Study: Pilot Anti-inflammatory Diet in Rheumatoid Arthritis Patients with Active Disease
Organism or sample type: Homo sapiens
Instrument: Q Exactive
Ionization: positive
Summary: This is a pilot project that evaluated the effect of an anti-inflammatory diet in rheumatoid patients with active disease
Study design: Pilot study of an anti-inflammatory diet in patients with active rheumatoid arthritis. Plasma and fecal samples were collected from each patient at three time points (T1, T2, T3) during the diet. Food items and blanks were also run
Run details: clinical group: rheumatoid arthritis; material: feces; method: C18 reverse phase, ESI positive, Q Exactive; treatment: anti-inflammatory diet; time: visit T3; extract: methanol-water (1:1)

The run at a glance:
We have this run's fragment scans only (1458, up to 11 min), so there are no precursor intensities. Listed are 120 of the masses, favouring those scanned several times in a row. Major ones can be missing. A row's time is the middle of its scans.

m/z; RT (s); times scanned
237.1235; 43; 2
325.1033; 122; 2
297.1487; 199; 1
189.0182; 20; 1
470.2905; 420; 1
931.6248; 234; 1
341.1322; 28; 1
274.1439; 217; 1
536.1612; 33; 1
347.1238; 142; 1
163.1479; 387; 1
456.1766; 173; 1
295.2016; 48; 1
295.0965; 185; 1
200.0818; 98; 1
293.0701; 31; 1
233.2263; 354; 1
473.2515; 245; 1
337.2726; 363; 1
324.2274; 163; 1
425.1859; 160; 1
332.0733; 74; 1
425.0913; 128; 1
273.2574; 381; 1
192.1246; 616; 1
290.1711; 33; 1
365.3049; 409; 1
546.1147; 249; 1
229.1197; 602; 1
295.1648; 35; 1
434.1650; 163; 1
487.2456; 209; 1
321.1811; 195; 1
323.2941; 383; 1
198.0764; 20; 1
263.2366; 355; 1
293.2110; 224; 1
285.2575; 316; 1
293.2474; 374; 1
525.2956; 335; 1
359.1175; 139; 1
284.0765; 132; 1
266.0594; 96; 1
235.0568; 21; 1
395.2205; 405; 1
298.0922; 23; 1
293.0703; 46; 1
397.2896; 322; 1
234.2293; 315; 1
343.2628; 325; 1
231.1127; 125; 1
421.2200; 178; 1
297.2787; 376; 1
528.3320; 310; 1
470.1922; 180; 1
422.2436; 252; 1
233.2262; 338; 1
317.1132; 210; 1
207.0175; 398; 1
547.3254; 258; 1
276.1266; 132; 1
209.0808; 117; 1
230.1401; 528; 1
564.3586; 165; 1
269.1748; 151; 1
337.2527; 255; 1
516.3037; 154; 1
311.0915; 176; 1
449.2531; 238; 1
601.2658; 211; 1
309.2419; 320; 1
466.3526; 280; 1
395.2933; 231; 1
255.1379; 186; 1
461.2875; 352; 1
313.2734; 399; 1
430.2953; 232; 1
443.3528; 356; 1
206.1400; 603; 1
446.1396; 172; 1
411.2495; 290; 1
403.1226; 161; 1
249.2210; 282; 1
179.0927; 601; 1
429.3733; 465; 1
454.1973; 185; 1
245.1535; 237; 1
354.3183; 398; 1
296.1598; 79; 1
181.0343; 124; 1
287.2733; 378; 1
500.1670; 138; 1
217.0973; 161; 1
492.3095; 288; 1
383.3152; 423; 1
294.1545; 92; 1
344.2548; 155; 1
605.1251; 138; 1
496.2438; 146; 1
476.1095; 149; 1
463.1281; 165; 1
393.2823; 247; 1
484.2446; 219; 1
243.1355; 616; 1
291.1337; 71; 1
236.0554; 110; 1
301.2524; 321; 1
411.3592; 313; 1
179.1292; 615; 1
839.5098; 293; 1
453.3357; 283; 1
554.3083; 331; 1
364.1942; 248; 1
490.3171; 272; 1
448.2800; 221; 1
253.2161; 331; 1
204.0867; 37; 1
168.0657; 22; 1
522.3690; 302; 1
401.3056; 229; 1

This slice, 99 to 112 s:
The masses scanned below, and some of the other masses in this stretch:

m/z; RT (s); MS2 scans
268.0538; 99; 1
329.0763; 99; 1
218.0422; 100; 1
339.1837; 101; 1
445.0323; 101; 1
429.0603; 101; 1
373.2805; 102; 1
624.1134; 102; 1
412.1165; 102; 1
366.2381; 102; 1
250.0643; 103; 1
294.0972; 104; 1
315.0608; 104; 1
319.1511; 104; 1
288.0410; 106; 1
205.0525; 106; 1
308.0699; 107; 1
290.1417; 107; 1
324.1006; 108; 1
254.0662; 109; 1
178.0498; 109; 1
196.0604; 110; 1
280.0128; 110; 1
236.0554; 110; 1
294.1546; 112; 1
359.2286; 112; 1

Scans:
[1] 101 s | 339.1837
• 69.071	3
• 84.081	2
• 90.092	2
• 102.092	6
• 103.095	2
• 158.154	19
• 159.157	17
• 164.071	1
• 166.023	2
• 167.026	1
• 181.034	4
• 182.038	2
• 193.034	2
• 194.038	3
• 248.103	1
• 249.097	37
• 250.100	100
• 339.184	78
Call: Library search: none. No confident formula. Low-mass fragments fit 158.154 C9H20NO+, 102.092 C5H12NO+.

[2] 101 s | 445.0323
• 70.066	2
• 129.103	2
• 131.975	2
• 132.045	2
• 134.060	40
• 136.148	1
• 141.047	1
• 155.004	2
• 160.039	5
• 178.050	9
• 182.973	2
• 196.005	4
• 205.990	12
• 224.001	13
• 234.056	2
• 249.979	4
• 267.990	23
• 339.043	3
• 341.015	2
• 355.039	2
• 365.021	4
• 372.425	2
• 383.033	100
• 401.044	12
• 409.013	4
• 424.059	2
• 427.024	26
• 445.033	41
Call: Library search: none. No confident formula. Losses from the precursor: H2O to 427.024, CO2 to 401.044.

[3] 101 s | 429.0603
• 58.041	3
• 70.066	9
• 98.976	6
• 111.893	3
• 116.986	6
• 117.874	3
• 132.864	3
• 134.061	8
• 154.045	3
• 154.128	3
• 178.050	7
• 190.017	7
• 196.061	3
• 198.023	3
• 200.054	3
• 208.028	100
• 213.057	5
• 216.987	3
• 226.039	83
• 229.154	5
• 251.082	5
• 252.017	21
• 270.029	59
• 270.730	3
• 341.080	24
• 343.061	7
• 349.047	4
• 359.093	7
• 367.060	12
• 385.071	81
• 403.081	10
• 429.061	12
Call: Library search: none. Ranked ion formulas (unconfirmed): C16H17N2O10S+ 0.13. Losses from the precursor: CO2 to 385.071. Low-mass fragments fit 70.066 C4H8N+.

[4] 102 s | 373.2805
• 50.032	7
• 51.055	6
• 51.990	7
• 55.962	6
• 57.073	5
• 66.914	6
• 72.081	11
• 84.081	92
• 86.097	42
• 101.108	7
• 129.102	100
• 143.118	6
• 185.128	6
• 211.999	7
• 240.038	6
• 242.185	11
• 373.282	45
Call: [M+H]+ of C18H36N4O4; a weak lead is Leu-Lys-Leu, CC(C)CC(N)C(=O)NC(CCCCN)C(=O)NC(CC(C)C)C(=O)O or something close to it. (p = 0.52). Likely class: Polypeptides.
Peak assignments:
- 72.081: C4H10N+
- 84.081: C5H10N+
- 86.097: C5H12N+
- 101.108: C5H13N2+
- 129.102: C6H13N2O+
- 143.118: C7H15N2O+
- 185.128: C9H17N2O2+
- 373.282: precursor

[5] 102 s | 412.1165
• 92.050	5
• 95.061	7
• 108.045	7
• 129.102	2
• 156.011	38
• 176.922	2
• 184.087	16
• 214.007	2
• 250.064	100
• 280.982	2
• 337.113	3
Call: Ion C17H22N3O7S+, likely [M+H]+ of C17H21N3O7S; structure open. (p = 0.98).
Peak assignments:
- 92.050: C6H6N+
- 95.061: C5H7N2+
- 108.045: C6H6NO+
- 156.011: C6H6NO2S+
- 184.087: C11H10N3+
- 250.064: C11H12N3O2S+
Ranked candidates for C17H21N3O7S [M+H]+:
- 0.25 O=S(=O)(Nc1ccccn1)c1ccc(NC2OC(CO)C(O)C(O)C2O)cc1
- 0.05 Nc1ccc(S(=O)(=O)N(c2ccccn2)C2OC(CO)C(O)C(O)C2O)cc1 (in silico)
- 0.70 none of these

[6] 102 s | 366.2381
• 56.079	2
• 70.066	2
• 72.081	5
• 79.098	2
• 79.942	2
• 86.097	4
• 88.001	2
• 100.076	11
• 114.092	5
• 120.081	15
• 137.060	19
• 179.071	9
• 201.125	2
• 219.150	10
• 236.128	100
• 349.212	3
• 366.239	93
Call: Ion C19H32N3O4+, likely [M+H]+ of C19H31N3O4; structure open. (p = 0.90).
Peak assignments:
- 72.081: C4H10N+
- 100.076: C5H10NO+
- 114.092: C6H12NO+
- 120.081: C8H10N+
- 137.060: C8H9O2+
- 179.071: C10H11O3+
- 219.150: C13H19N2O+
- 236.128: C13H18NO3+
- 366.239: precursor
Ranked candidates for C19H31N3O4 [M+H]+:
- 0.13 COc1cc(CCC(=O)NCCCNCCCCNC(C)=O)ccc1O (in silico)
- 0.04 COc1cc(CCC(=O)NCCCCNCCCNC(C)=O)ccc1O (in silico)
- 0.83 none of these

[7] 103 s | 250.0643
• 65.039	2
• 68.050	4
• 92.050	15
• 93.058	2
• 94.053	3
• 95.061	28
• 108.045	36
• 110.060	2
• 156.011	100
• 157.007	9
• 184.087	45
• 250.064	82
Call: Putatively Sulfapyridine (C11H11N3O2S, [M+H]+): Nc1ccc(S(=O)(=O)Nc2ccccn2)cc1.
Peak assignments:
- 65.039: C5H5+
- 92.050: C6H6N+
- 95.061: C5H7N2+
- 108.045: C6H6NO+
- 156.011: C6H6NO2S+
- 157.007: C5H5N2O2S+
- 184.087: C11H10N3+
- 250.064: precursor

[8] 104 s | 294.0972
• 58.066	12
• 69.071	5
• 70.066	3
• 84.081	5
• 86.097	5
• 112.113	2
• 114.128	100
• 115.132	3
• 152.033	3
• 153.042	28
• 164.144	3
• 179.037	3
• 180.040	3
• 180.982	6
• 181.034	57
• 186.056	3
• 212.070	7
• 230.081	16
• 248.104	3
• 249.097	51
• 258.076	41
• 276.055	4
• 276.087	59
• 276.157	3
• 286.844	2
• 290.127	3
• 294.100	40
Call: Ion C14H16NO6+, likely [M+H]+ of C14H15NO6; structure open.

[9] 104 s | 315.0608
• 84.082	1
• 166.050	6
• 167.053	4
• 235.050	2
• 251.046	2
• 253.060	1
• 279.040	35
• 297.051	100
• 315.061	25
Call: Ion C15H11N2O6+, likely [M+H]+ of C15H10N2O6; structure open. (p = 0.95).
Peak assignments:
- 297.051: C15H9N2O5+
- 315.061: precursor

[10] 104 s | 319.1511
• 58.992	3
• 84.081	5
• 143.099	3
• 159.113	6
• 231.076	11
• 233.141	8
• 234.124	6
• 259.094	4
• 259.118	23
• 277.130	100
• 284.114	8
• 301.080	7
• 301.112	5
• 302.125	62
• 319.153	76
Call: Ion formula probably C14H19N6O3+. (p = 0.77).
Peak assignments:
- 84.081: C5H10N+
- 159.113: C7H15N2O2+
- 231.076: C12H11N2O3+
- 233.141: C12H17N4O+
- 234.124: C12H16N3O2+
- 277.130: C13H17N4O3+
- 284.114: C14H14N5O2+
- 302.125: C14H16N5O3+
- 319.153: precursor

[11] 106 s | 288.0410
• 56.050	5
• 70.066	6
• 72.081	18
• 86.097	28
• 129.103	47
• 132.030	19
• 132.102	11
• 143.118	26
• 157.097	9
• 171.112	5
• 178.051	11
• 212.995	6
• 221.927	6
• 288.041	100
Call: The ion is C11H11N3NaO3S+. This ion alone may not settle the call.

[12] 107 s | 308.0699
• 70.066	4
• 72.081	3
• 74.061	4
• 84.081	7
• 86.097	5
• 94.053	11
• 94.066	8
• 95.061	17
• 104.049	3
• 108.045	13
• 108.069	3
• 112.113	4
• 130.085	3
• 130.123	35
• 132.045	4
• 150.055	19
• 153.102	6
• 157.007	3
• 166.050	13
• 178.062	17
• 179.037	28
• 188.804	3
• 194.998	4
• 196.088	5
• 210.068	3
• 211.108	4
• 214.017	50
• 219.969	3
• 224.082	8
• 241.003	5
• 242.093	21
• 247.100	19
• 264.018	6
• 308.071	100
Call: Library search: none. No confident formula. Low-mass fragments fit 108.045 C6H6NO+, 104.049 C7H6N+, 95.061 C5H7N2+, 94.066 C6H8N+, 86.097 C5H12N+, 84.081 C5H10N+, 74.061 C3H8NO+, 72.081 C4H10N+.

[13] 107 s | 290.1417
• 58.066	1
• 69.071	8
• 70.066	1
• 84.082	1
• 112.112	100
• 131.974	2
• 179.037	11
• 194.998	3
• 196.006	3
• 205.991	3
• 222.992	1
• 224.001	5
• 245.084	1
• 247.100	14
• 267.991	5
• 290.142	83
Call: The ion is C16H21ClN3+. (p = 0.92).
Peak assignments:
- 69.071: C5H9+
- 112.112: C7H14N+
- 179.037: C9H8ClN2+
- 247.100: C14H16ClN2+
- 290.142: precursor

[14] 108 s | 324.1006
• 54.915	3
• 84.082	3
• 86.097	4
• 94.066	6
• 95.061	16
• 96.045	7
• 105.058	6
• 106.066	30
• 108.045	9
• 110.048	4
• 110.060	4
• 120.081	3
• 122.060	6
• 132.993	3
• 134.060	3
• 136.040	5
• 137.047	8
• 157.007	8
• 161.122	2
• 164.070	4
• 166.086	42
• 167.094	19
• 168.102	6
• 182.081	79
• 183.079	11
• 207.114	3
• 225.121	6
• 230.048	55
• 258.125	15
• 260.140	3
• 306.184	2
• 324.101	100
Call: Ion C14H18N3O4S+, likely [M+H]+ of C14H17N3O4S; structure open. (p = 0.98).
Peak assignments:
- 86.097: C5H12N+
- 94.066: C6H8N+
- 95.061: C5H7N2+
- 96.045: C5H6NO+
- 106.066: C7H8N+
- 108.045: C6H6NO+
- 110.060: C6H8NO+
- 122.060: C7H8NO+
- 136.040: C7H6NO2+
- 137.047: C7H7NO2+•
- 157.007: C5H5N2O2S+
- 164.070: C9H10NO2+
- 166.086: C9H12NO2+
- 167.094: C9H13NO2+•
- 168.102: C9H14NO2+
- 182.081: C9H12NO3+
- 207.114: C11H15N2O2+
- 230.048: C9H12NO4S+
- 258.125: C14H16N3O2+
- 260.140: C14H18N3O2+
- 324.101: precursor
Ranked candidates for C14H17N3O4S [M+H]+:
- 0.21 O=S(=O)(Nc1ccccn1)c1ccc(NCC(O)CO)cc1 (in silico)
- 0.79 none of these

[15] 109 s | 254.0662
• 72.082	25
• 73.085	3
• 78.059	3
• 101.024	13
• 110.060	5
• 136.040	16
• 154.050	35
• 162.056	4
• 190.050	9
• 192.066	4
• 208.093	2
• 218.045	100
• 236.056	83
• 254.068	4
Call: Ion C11H12NO6+, likely [M+H]+ of C11H11NO6; structure open. (p = 0.99).
Peak assignments:
- 101.024: C4H5O3+
- 110.060: C6H8NO+
- 136.040: C7H6NO2+
- 154.050: C7H8NO3+
- 190.050: C10H8NO3+
- 192.066: C10H10NO3+
- 218.045: C11H8NO4+
- 236.056: C11H10NO5+
- 254.068: precursor
Ranked candidates for C11H11NO6 [M+H]+:
- 0.49 5-(3-carboxypropanoylamino)-2-hydroxybenzoic acid, O=C(O)CCC(=O)Nc1ccc(O)c(C(=O)O)c1
- 0.12 4-(3-carboxypropanoylamino)-2-hydroxybenzoic acid, O=C(O)CCC(=O)Nc1ccc(C(=O)O)c(O)c1
- 0.39 none of these

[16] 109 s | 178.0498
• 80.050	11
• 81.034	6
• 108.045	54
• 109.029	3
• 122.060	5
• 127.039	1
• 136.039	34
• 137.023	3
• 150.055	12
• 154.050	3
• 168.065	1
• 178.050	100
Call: The ion is C9H8NO3+. (p = 1.00).
Peak assignments:
- 80.050: C5H6N+
- 81.034: C5H5O+
- 108.045: C6H6NO+
- 109.029: C6H5O2+
- 122.060: C7H8NO+
- 136.039: C7H6NO2+
- 137.023: C7H5O3+
- 150.055: C8H8NO2+
- 178.050: precursor

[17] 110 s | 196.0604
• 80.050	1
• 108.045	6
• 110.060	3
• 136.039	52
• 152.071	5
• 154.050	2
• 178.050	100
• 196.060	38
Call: Ion C9H10NO4+, likely [M+H]+ of C9H9NO4; structure open. (p = 0.97).
Peak assignments:
- 108.045: C6H6NO+
- 136.039: C7H6NO2+
- 152.071: C8H10NO2+
- 178.050: C9H8NO3+
- 196.060: precursor

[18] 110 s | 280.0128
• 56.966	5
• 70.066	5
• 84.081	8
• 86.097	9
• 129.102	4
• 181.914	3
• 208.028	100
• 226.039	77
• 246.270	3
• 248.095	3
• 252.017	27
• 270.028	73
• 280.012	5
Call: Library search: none. No confident formula.

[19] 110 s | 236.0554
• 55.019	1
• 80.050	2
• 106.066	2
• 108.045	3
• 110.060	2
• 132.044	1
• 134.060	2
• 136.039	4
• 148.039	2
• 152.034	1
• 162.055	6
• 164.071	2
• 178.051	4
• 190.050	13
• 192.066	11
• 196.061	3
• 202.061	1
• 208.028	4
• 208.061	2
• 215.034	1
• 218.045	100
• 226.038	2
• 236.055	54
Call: Elutes with scan 15, and the two masses fit one molecule, C11H11NO6, as [M+H]+ there and [M+H-H2O]+ here. That would make the ion C11H10NO5+.
Peak assignments:
- 136.039: C7H6NO2+
- 162.055: C9H8NO2+
- 178.051: C9H8NO3+
- 190.050: C10H8NO3+
- 192.066: C10H10NO3+
- 218.045: C11H8NO4+
- 236.055: precursor

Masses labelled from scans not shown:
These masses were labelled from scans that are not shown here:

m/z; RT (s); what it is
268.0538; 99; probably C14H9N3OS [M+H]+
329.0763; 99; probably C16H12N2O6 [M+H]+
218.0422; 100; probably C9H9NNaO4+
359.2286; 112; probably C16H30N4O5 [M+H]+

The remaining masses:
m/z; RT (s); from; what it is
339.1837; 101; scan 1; no label
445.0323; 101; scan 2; no label
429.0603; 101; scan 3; no label
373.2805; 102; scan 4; tentatively Leu-Lys-Leu or an isomer, C18H36N4O4 [M+H]+
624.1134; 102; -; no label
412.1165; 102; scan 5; probably C17H21N3O7S [M+H]+
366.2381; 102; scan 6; probably C19H31N3O4 [M+H]+
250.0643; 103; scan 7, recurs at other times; putatively Sulfapyridine, C11H11N3O2S [M+H]+, often an added standard (perhaps background, or a peak's tail)
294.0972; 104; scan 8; probably C14H15NO6 [M+H]+
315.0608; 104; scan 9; probably C15H10N2O6 [M+H]+
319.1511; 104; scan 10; tentatively C14H19N6O3+
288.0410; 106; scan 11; probably C11H11N3NaO3S+
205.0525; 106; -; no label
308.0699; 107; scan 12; no label
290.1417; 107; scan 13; C16H21ClN3+
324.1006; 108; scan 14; probably C14H17N3O4S [M+H]+
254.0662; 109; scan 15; probably C11H11NO6 [M+H]+
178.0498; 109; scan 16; C9H8NO3+
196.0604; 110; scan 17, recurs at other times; probably C9H9NO4 [M+H]+ (perhaps background, or a peak's tail)
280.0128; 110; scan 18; no label
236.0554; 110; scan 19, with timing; probably [M+H-H2O]+ of the molecule that gives 254.0662 (C11H11NO6)
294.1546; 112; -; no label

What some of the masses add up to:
- At 109 s, 2 masses probably come from one molecule, C11H11NO6: 254.0662 [M+H]+ and 236.0554 [M+H-H2O]+.